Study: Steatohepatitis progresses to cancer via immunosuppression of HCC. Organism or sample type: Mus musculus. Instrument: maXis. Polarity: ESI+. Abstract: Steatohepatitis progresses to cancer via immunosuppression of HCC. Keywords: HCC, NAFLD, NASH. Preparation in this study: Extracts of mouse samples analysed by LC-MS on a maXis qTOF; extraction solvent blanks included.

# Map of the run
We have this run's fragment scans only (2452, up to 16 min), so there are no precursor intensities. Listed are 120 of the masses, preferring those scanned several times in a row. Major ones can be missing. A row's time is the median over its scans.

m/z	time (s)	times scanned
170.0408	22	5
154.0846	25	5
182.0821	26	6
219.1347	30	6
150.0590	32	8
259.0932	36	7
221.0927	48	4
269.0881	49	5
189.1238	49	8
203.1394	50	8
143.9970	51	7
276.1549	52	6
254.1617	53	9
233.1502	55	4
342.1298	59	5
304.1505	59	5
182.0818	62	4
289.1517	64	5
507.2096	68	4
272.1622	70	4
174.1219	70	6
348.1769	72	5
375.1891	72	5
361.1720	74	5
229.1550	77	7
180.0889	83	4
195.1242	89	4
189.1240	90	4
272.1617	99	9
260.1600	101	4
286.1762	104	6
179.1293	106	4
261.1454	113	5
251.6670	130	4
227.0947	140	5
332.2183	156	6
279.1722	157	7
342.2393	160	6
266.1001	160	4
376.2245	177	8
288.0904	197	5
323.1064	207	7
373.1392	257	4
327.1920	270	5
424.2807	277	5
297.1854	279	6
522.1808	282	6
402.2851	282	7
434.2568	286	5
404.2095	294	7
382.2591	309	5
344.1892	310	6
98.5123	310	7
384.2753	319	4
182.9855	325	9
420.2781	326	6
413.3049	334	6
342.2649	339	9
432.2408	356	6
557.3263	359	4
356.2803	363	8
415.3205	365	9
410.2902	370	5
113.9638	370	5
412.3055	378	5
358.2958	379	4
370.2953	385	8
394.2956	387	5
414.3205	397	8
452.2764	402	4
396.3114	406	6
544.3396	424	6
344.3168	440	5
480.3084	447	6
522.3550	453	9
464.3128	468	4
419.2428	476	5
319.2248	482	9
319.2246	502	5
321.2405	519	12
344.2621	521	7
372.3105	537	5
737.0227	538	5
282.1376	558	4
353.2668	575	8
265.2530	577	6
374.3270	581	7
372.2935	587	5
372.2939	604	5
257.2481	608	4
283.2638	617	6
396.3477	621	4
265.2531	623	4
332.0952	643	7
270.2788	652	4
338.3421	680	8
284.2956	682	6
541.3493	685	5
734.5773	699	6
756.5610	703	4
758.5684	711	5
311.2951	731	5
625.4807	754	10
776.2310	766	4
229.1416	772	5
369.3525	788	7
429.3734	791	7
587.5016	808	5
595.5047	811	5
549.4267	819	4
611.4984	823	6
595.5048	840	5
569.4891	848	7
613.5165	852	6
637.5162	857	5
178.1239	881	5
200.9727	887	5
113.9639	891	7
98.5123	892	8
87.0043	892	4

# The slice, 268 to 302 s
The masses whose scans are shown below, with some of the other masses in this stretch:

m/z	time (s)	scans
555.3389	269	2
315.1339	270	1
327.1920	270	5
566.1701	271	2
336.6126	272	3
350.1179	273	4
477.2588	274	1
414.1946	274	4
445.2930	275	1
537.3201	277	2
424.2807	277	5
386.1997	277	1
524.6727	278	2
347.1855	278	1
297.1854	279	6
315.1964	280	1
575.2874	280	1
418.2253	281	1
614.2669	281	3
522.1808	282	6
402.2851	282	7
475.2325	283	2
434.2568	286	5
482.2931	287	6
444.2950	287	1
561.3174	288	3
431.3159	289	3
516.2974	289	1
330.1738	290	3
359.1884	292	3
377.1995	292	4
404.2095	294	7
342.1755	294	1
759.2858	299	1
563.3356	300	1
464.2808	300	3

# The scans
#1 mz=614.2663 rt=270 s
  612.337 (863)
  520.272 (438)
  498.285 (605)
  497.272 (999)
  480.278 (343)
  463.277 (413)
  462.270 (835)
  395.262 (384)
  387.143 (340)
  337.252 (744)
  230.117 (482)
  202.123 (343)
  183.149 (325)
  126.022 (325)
Tentative composition C26H48NO11S2+. This ion alone may not settle the call. Estimated probability 0.54.
Peak formulas, by exact mass:
  126.022 = C2H8NO3S+
  202.123 = C13H16NO+
  230.117 = C14H16NO2+
  337.252 = C24H33O+
  463.277 = C23H43O7S+
  497.272 = C26H41O9+

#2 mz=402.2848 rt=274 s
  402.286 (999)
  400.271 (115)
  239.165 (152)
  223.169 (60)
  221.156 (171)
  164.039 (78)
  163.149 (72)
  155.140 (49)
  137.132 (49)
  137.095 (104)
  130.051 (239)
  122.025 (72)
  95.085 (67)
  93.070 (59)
Ion C21H40NO6+, likely [M+H]+ of C21H39NO6; structure open. This scan alone may not settle the call. Estimated probability 0.83.
Peak formulas, by exact mass:
  93.070 = C7H9+
  95.085 = C7H11+
  122.025 = C6H4NO2+
  130.051 = C5H8NO3+
  137.095 = C9H13O+
  137.132 = C10H17+
  163.149 = C12H19+
  221.156 = C14H21O2+
  223.169 = C14H23O2+
  239.165 = C14H23O3+
  402.286 = C21H40NO6+ (precursor)

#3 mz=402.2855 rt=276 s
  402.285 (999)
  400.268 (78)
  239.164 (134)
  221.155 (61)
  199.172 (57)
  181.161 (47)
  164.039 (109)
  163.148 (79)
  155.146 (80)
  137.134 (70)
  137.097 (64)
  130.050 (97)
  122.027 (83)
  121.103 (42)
Composition C21H40NO6+; not identified further. This scan alone may not settle the call.

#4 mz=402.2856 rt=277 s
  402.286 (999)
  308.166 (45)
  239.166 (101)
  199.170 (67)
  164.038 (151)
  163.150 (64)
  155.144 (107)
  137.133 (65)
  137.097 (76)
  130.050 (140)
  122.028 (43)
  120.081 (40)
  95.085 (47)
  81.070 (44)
Ion C21H40NO6+, likely [M+H]+ of C21H39NO6; structure open. This scan alone may not settle the call. Estimated probability 0.83.
Peak formulas, by exact mass:
  81.070 = C6H9+
  95.085 = C7H11+
  120.081 = C8H10N+
  130.050 = C5H8NO3+
  137.097 = C9H13O+
  137.133 = C10H17+
  155.144 = C10H19O+
  199.170 = C12H23O2+
  239.166 = C14H23O3+
  402.286 = C21H40NO6+ (precursor)

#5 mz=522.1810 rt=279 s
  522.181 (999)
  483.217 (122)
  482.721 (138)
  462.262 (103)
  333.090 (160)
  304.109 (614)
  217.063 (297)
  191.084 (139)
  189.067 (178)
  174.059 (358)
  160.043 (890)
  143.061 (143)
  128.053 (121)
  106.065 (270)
Ion C26H28N5O5S+, likely [M+H]+ of C26H27N5O5S; structure open. Estimated probability 0.76.
Peak formulas, by exact mass:
  106.065 = C7H8N+
  128.053 = C6H10NS+
  143.061 = C9H7N2+
  160.043 = C6H10NO2S+
  174.059 = C7H12NO2S+
  189.067 = C10H9N2O2+
  522.181 = C26H28N5O5S+ (precursor)

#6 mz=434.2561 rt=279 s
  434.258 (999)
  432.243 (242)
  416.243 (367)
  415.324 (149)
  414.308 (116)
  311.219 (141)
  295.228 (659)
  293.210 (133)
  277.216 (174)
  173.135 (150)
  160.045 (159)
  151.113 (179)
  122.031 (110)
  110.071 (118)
Tentative composition C21H40NO6S+. This spectrum alone may not be enough to confirm it. Estimated probability 0.69.
Peak formulas, by exact mass:
  151.113 = C10H15O+
  173.135 = C10H21S+
  277.216 = C18H29O2+
  293.210 = C18H29O3+
  295.228 = C18H31O3+
  311.219 = C18H31O4+
  416.243 = C21H38NO5S+
  434.258 = C21H40NO6S+ (precursor)

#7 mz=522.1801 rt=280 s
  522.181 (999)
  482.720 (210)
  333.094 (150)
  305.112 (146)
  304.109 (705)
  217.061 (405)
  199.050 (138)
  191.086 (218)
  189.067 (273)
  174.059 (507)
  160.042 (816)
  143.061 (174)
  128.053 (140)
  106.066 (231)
Ion C26H28N5O5S+, likely [M+H]+ of C26H27N5O5S; structure open. Estimated probability 0.76.
Peak formulas, by exact mass:
  106.066 = C7H8N+
  128.053 = C6H10NS+
  143.061 = C9H7N2+
  160.042 = C6H10NO2S+
  174.059 = C7H12NO2S+
  522.181 = C26H28N5O5S+ (precursor)

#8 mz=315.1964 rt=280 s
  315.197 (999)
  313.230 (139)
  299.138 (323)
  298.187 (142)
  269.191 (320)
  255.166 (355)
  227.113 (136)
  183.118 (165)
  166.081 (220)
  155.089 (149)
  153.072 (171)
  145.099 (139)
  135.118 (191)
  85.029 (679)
Tentative composition C20H27O3+.

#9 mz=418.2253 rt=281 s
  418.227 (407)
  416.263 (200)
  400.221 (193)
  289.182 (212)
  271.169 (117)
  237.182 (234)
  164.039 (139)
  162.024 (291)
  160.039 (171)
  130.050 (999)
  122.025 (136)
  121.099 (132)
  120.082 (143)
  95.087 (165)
Tentative composition C23H32NO6+. This scan alone may not settle the call. Estimated probability 0.67.
Peak formulas, by exact mass:
  95.087 = C7H11+
  120.082 = C8H10N+
  122.025 = C6H4NO2+
  130.050 = C5H8NO3+
  160.039 = C9H6NO2+
  271.169 = C18H23O2+
  289.182 = C18H25O3+
  418.227 = C23H32NO6+ (precursor)

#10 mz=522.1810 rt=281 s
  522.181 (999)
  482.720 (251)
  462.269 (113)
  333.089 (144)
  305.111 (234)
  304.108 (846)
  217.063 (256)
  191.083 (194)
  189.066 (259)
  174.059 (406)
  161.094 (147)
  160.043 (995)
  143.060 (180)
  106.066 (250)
Ion C26H28N5O5S+, likely [M+H]+ of C26H27N5O5S; structure open. Estimated probability 0.76.
Peak formulas, by exact mass:
  106.066 = C7H8N+
  143.060 = C9H7N2+
  160.043 = C6H10NO2S+
  161.094 = C6H13N2O3+
  174.059 = C7H12NO2S+
  189.066 = C10H9N2O2+
  522.181 = C26H28N5O5S+ (precursor)

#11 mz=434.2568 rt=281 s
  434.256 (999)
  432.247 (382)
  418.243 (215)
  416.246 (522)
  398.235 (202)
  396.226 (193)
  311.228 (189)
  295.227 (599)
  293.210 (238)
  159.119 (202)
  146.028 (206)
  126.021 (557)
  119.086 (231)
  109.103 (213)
Mass differences fit H2O to 416.246, 2 H2O to 398.235. Fragments with one fitting formula: 119.086 C9H11+. No formula scored well. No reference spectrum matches.

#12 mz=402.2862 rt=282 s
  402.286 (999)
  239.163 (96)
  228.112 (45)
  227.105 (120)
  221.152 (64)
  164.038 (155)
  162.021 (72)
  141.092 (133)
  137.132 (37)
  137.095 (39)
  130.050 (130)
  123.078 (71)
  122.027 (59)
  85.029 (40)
Tentative composition C21H40NO6+.

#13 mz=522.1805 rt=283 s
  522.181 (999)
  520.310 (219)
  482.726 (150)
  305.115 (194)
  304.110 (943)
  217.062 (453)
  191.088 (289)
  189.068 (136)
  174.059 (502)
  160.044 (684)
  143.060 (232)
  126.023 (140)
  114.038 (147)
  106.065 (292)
Ion C26H28N5O5S+, likely [M+H]+ of C26H27N5O5S; structure open. Estimated probability 0.76.
Peak formulas, by exact mass:
  106.065 = C7H8N+
  114.038 = C5H8NS+
  126.023 = C2H8NO3S+
  143.060 = C9H7N2+
  160.044 = C6H10NO2S+
  174.059 = C7H12NO2S+
  522.181 = C26H28N5O5S+ (precursor)

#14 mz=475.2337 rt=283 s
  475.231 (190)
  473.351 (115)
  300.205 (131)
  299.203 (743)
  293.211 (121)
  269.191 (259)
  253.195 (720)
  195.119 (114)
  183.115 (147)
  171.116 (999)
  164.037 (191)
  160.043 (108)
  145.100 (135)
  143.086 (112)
Tentative composition C26H35O8+. Estimated probability 0.81.
Peak formulas, by exact mass:
  143.086 = C11H11+
  145.100 = C11H13+
  171.116 = C13H15+
  183.115 = C14H15+
  253.195 = C19H25+
  269.191 = C19H25O+
  293.211 = C18H29O3+
  299.203 = C20H27O2+
  475.231 = C26H35O8+ (precursor)

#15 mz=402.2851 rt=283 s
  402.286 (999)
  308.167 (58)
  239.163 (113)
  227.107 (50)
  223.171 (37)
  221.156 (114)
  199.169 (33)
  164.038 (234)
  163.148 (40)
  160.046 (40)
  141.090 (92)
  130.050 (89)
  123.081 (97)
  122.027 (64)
Tentative composition C21H40NO6+. Estimated probability 0.65.
Peak formulas, by exact mass:
  123.081 = C8H11O+
  130.050 = C5H8NO3+
  141.090 = C8H13O2+
  163.148 = C12H19+
  199.169 = C12H23O2+
  221.156 = C14H21O2+
  223.171 = C14H23O2+
  239.163 = C14H23O3+
  402.286 = C21H40NO6+ (precursor)

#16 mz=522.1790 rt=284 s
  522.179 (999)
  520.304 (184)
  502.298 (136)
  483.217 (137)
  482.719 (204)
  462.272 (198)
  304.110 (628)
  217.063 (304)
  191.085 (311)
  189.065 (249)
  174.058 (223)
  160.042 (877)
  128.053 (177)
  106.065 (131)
Ion C26H28N5O5S+, likely [M+H]+ of C26H27N5O5S; structure open. Estimated probability 0.76.
Peak formulas, by exact mass:
  106.065 = C7H8N+
  128.053 = C6H10NS+
  160.042 = C6H10NO2S+
  174.058 = C7H12NO2S+
  189.065 = C10H9N2O2+
  522.179 = C26H28N5O5S+ (precursor)

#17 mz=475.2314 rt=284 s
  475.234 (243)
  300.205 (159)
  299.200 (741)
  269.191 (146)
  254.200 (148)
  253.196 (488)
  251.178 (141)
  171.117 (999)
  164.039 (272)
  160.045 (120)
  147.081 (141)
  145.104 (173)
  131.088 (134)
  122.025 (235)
Tentative composition C26H35O8+. Estimated probability 0.80.
Peak formulas, by exact mass:
  147.081 = C10H11O+
  171.117 = C13H15+
  251.178 = C19H23+
  253.196 = C19H25+
  269.191 = C19H25O+
  299.200 = C20H27O2+
  475.234 = C26H35O8+ (precursor)

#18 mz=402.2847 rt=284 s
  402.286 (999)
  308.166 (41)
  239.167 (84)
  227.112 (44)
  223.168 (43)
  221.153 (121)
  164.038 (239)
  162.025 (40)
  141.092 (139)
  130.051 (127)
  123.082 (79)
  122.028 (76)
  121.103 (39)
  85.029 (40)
Tentative composition C21H40NO6+. Estimated probability 0.65.
Peak formulas, by exact mass:
  85.029 = C4H5O2+
  121.103 = C9H13+
  123.082 = C8H11O+
  130.051 = C5H8NO3+
  141.092 = C8H13O2+
  221.153 = C14H21O2+
  223.168 = C14H23O2+
  239.167 = C14H23O3+
  402.286 = C21H40NO6+ (precursor)

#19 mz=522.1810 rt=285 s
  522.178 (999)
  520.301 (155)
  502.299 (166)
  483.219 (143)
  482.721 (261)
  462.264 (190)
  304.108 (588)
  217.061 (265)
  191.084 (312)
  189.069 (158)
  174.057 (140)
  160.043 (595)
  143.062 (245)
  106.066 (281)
Ion C26H28N5O5S+, likely [M+H]+ of C26H27N5O5S; structure open. Estimated probability 0.75.
Peak formulas, by exact mass:
  106.066 = C7H8N+
  143.062 = C9H7N2+
  160.043 = C6H10NO2S+
  522.178 = C26H28N5O5S+ (precursor)

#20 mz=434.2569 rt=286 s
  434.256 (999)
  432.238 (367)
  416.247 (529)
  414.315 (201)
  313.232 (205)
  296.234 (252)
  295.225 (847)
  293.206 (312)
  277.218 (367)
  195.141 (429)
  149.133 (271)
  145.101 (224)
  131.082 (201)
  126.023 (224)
Mass differences fit H2O to 416.247. No formula scored well. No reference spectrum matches.

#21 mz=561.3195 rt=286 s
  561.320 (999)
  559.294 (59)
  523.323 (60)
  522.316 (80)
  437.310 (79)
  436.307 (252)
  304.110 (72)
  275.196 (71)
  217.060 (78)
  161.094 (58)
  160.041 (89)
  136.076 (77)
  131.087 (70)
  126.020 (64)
No formula scored well. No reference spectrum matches.

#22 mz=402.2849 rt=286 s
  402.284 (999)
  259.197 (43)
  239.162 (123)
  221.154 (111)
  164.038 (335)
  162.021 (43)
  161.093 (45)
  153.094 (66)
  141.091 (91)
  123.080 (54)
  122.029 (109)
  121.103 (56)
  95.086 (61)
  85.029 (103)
Fragments with one fitting formula: 121.103 C9H13+. No formula scored well. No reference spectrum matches.

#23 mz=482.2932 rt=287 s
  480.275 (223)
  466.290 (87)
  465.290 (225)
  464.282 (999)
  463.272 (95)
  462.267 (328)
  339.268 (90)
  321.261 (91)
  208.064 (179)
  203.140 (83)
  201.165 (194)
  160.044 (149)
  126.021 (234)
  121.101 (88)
Mass differences fit H2O to 464.282. Ranked ion formulas (unconfirmed): C26H44NO5S+, score 0.87. If C26H44NO5S+: assigned ions: 464.282 C26H42NO4S+, 339.268 C24H35O+, 208.064 C7H14NO4S+, 201.165 C15H21+, 160.044 C6H10NO2S+, 126.021 C2H8NO3S+, 121.101 C9H13+. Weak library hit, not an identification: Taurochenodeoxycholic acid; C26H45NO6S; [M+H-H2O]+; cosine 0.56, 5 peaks.

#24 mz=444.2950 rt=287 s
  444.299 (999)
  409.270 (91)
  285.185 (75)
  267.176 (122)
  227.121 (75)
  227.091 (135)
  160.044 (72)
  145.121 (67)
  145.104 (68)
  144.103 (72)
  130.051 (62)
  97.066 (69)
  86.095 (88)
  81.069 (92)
Tentative composition C23H42NO7+. This spectrum alone may not be enough to confirm it.

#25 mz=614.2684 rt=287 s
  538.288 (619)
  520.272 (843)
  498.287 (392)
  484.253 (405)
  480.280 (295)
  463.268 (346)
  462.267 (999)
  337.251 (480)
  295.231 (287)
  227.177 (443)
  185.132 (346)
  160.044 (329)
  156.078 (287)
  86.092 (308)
No formula scored well. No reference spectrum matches.

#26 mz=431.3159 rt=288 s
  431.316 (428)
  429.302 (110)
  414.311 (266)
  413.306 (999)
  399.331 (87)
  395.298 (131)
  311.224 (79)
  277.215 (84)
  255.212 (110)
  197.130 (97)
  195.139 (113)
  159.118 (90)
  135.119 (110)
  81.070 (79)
Composition C27H43O4+; not identified further. Estimated probability 0.96. Likely class: Steroids and steroid derivatives.
Peak formulas, by exact mass:
  81.070 = C6H9+
  159.118 = C12H15+
  195.139 = C12H19O2+
  255.212 = C19H27+
  277.215 = C18H29O2+
  311.224 = C18H31O4+
  395.298 = C27H39O2+
  413.306 = C27H41O3+
  431.316 = C27H43O4+ (precursor)

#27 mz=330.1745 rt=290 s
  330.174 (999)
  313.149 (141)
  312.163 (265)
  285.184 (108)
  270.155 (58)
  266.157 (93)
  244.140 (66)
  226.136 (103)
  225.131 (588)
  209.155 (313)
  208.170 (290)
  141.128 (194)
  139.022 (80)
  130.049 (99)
Ion C16H28NO4S+, likely [M+H]+ of C16H27NO4S; structure open. Estimated probability 0.90. Likely class: Carboxylic acids and derivatives.
Peak formulas, by exact mass:
  130.049 = C5H8NO3+
  139.022 = C7H7OS+
  141.128 = C9H17O+
  208.170 = C13H22NO+
  209.155 = C13H21O2+
  225.131 = C13H21OS+
  266.157 = C15H24NOS+
  270.155 = C14H24NO2S+
  312.163 = C16H26NO3S+
  313.149 = C16H25O4S+
  330.174 = C16H28NO4S+ (precursor)

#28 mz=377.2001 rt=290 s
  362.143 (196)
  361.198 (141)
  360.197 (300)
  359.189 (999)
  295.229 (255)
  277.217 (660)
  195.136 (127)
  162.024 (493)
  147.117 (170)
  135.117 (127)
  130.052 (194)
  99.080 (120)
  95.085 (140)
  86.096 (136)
[M+H]+ of C21H29ClN2O2; best candidate, uncertain: CNCC(O)c1ccc(Cl)c(C(=O)NCC23CC4CC(CC(C4)C2)C3)c1. This scan alone may not settle the call. Estimated probability 0.63.
Peak formulas, by exact mass:
  86.096 = C5H12N+
  95.085 = C7H11+
  99.080 = C6H11O+
  135.117 = C10H15+
  147.117 = C11H15+
  277.217 = C18H29O2+
  359.189 = C21H28ClN2O+
Structure candidates for C21H29ClN2O2 [M+H]+, most likely first:
  CNCC(O)c1ccc(Cl)c(C(=O)NCC23CC4CC(CC(C4)C2)C3)c1 (63%)
  none of these (37%)

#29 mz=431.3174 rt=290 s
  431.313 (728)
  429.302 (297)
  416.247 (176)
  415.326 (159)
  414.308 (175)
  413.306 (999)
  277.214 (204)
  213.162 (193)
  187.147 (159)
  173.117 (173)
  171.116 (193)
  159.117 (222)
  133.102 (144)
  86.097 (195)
Mass differences fit H2O to 413.306. Fragments with one fitting formula: 86.097 C5H12N+. Possible markers: 86.097 (leucine or isoleucine immonium). No formula scored well. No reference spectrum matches.

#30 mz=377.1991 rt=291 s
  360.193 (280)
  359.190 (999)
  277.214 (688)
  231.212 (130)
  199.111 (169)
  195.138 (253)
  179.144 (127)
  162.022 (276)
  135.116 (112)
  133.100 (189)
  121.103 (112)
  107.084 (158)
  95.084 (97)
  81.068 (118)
Tentative composition C21H29O6+. This spectrum alone may not be enough to confirm it.

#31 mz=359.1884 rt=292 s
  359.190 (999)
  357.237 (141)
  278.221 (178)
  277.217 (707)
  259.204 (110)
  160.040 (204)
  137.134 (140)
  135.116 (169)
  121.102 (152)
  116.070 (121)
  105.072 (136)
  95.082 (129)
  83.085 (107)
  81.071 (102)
Fragments with one fitting formula: 137.134 C10H17+, 121.102 C9H13+, 116.070 C5H10NO2+, 83.085 C6H11+, 81.071 C6H9+. No formula scored well. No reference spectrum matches.

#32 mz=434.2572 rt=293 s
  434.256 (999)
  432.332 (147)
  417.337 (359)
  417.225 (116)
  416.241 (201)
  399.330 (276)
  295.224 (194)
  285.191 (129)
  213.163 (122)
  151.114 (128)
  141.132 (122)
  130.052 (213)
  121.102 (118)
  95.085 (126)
Fragments with one fitting formula: 121.102 C9H13+. No formula scored well. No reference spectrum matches.

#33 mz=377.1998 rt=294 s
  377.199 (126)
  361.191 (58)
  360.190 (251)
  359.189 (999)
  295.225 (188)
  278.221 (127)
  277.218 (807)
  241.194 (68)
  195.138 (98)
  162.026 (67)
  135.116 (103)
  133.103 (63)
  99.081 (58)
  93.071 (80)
[M+H]+ of C21H29ClN2O2; best candidate, uncertain: CNCC(O)c1ccc(Cl)c(C(=O)NCC23CC4CC(CC(C4)C2)C3)c1. This scan alone may not settle the call. Estimated probability 0.60.
Peak formulas, by exact mass:
  93.071 = C7H9+
  99.081 = C6H11O+
  135.116 = C10H15+
  195.138 = C12H19O2+
  241.194 = C18H25+
  277.218 = C18H29O2+
  359.189 = C21H28ClN2O+
  377.199 = C21H30ClN2O2+ (precursor)
Structure candidates for C21H29ClN2O2 [M+H]+, most likely first:
  CNCC(O)c1ccc(Cl)c(C(=O)NCC23CC4CC(CC(C4)C2)C3)c1 (60%)
  none of these (40%)

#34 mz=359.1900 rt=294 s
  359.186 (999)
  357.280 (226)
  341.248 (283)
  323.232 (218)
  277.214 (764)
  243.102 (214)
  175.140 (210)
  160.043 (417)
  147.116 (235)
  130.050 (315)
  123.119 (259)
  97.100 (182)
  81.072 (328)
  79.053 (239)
Fragments with one fitting formula: 97.100 C7H13+, 81.072 C6H9+. No formula scored well. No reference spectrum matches.

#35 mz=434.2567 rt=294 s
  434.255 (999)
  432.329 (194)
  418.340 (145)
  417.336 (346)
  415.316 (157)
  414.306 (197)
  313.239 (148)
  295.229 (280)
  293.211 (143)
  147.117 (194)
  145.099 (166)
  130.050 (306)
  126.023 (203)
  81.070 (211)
Fragments with one fitting formula: 81.070 C6H9+. No formula scored well. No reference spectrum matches.

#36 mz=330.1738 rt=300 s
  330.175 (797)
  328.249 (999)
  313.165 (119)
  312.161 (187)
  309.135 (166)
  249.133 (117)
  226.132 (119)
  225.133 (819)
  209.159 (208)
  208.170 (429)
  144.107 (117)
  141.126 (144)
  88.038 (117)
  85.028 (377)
Tentative composition C16H28NO4S+. Estimated probability 0.70.
Peak formulas, by exact mass:
  85.028 = C4H5O2+
  88.038 = C3H6NO2+
  141.126 = C9H17O+
  208.170 = C13H22NO+
  225.133 = C13H21OS+
  249.133 = C15H21OS+
  312.161 = C16H26NO3S+
  330.175 = C16H28NO4S+ (precursor)

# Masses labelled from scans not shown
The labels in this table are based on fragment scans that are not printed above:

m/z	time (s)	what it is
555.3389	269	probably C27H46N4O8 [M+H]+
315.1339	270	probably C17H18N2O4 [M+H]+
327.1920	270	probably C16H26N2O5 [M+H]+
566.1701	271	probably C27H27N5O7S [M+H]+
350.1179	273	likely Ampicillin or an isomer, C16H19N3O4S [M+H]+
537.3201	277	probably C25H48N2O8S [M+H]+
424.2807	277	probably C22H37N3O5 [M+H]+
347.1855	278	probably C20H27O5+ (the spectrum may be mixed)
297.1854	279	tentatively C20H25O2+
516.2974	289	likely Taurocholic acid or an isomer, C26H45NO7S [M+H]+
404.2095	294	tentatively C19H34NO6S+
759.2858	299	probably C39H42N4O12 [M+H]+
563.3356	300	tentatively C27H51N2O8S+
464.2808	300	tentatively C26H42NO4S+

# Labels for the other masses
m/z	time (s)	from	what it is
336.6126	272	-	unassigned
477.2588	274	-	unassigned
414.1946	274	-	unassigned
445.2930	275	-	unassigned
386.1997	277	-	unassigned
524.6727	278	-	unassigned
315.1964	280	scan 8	tentatively C20H27O3+
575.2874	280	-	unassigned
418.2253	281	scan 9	tentatively C23H32NO6+
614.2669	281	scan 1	tentatively C26H48NO11S2+
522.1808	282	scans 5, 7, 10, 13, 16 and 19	probably C26H27N5O5S [M+H]+
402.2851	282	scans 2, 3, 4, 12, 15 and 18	probably C21H39NO6 [M+H]+
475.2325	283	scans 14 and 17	tentatively C26H35O8+
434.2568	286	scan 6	tentatively C21H40NO6S+
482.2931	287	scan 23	unassigned
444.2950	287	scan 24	tentatively C23H42NO7+
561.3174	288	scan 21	unassigned
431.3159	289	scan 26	C27H43O4+
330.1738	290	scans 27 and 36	probably C16H27NO4S [M+H]+
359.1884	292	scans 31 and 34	unassigned
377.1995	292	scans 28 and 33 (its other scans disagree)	tentatively CNCC(O)c1ccc(Cl)c(C(=O)NCC23CC4CC(CC(C4)C2)C3)c1, C21H29ClN2O2 [M+H]+
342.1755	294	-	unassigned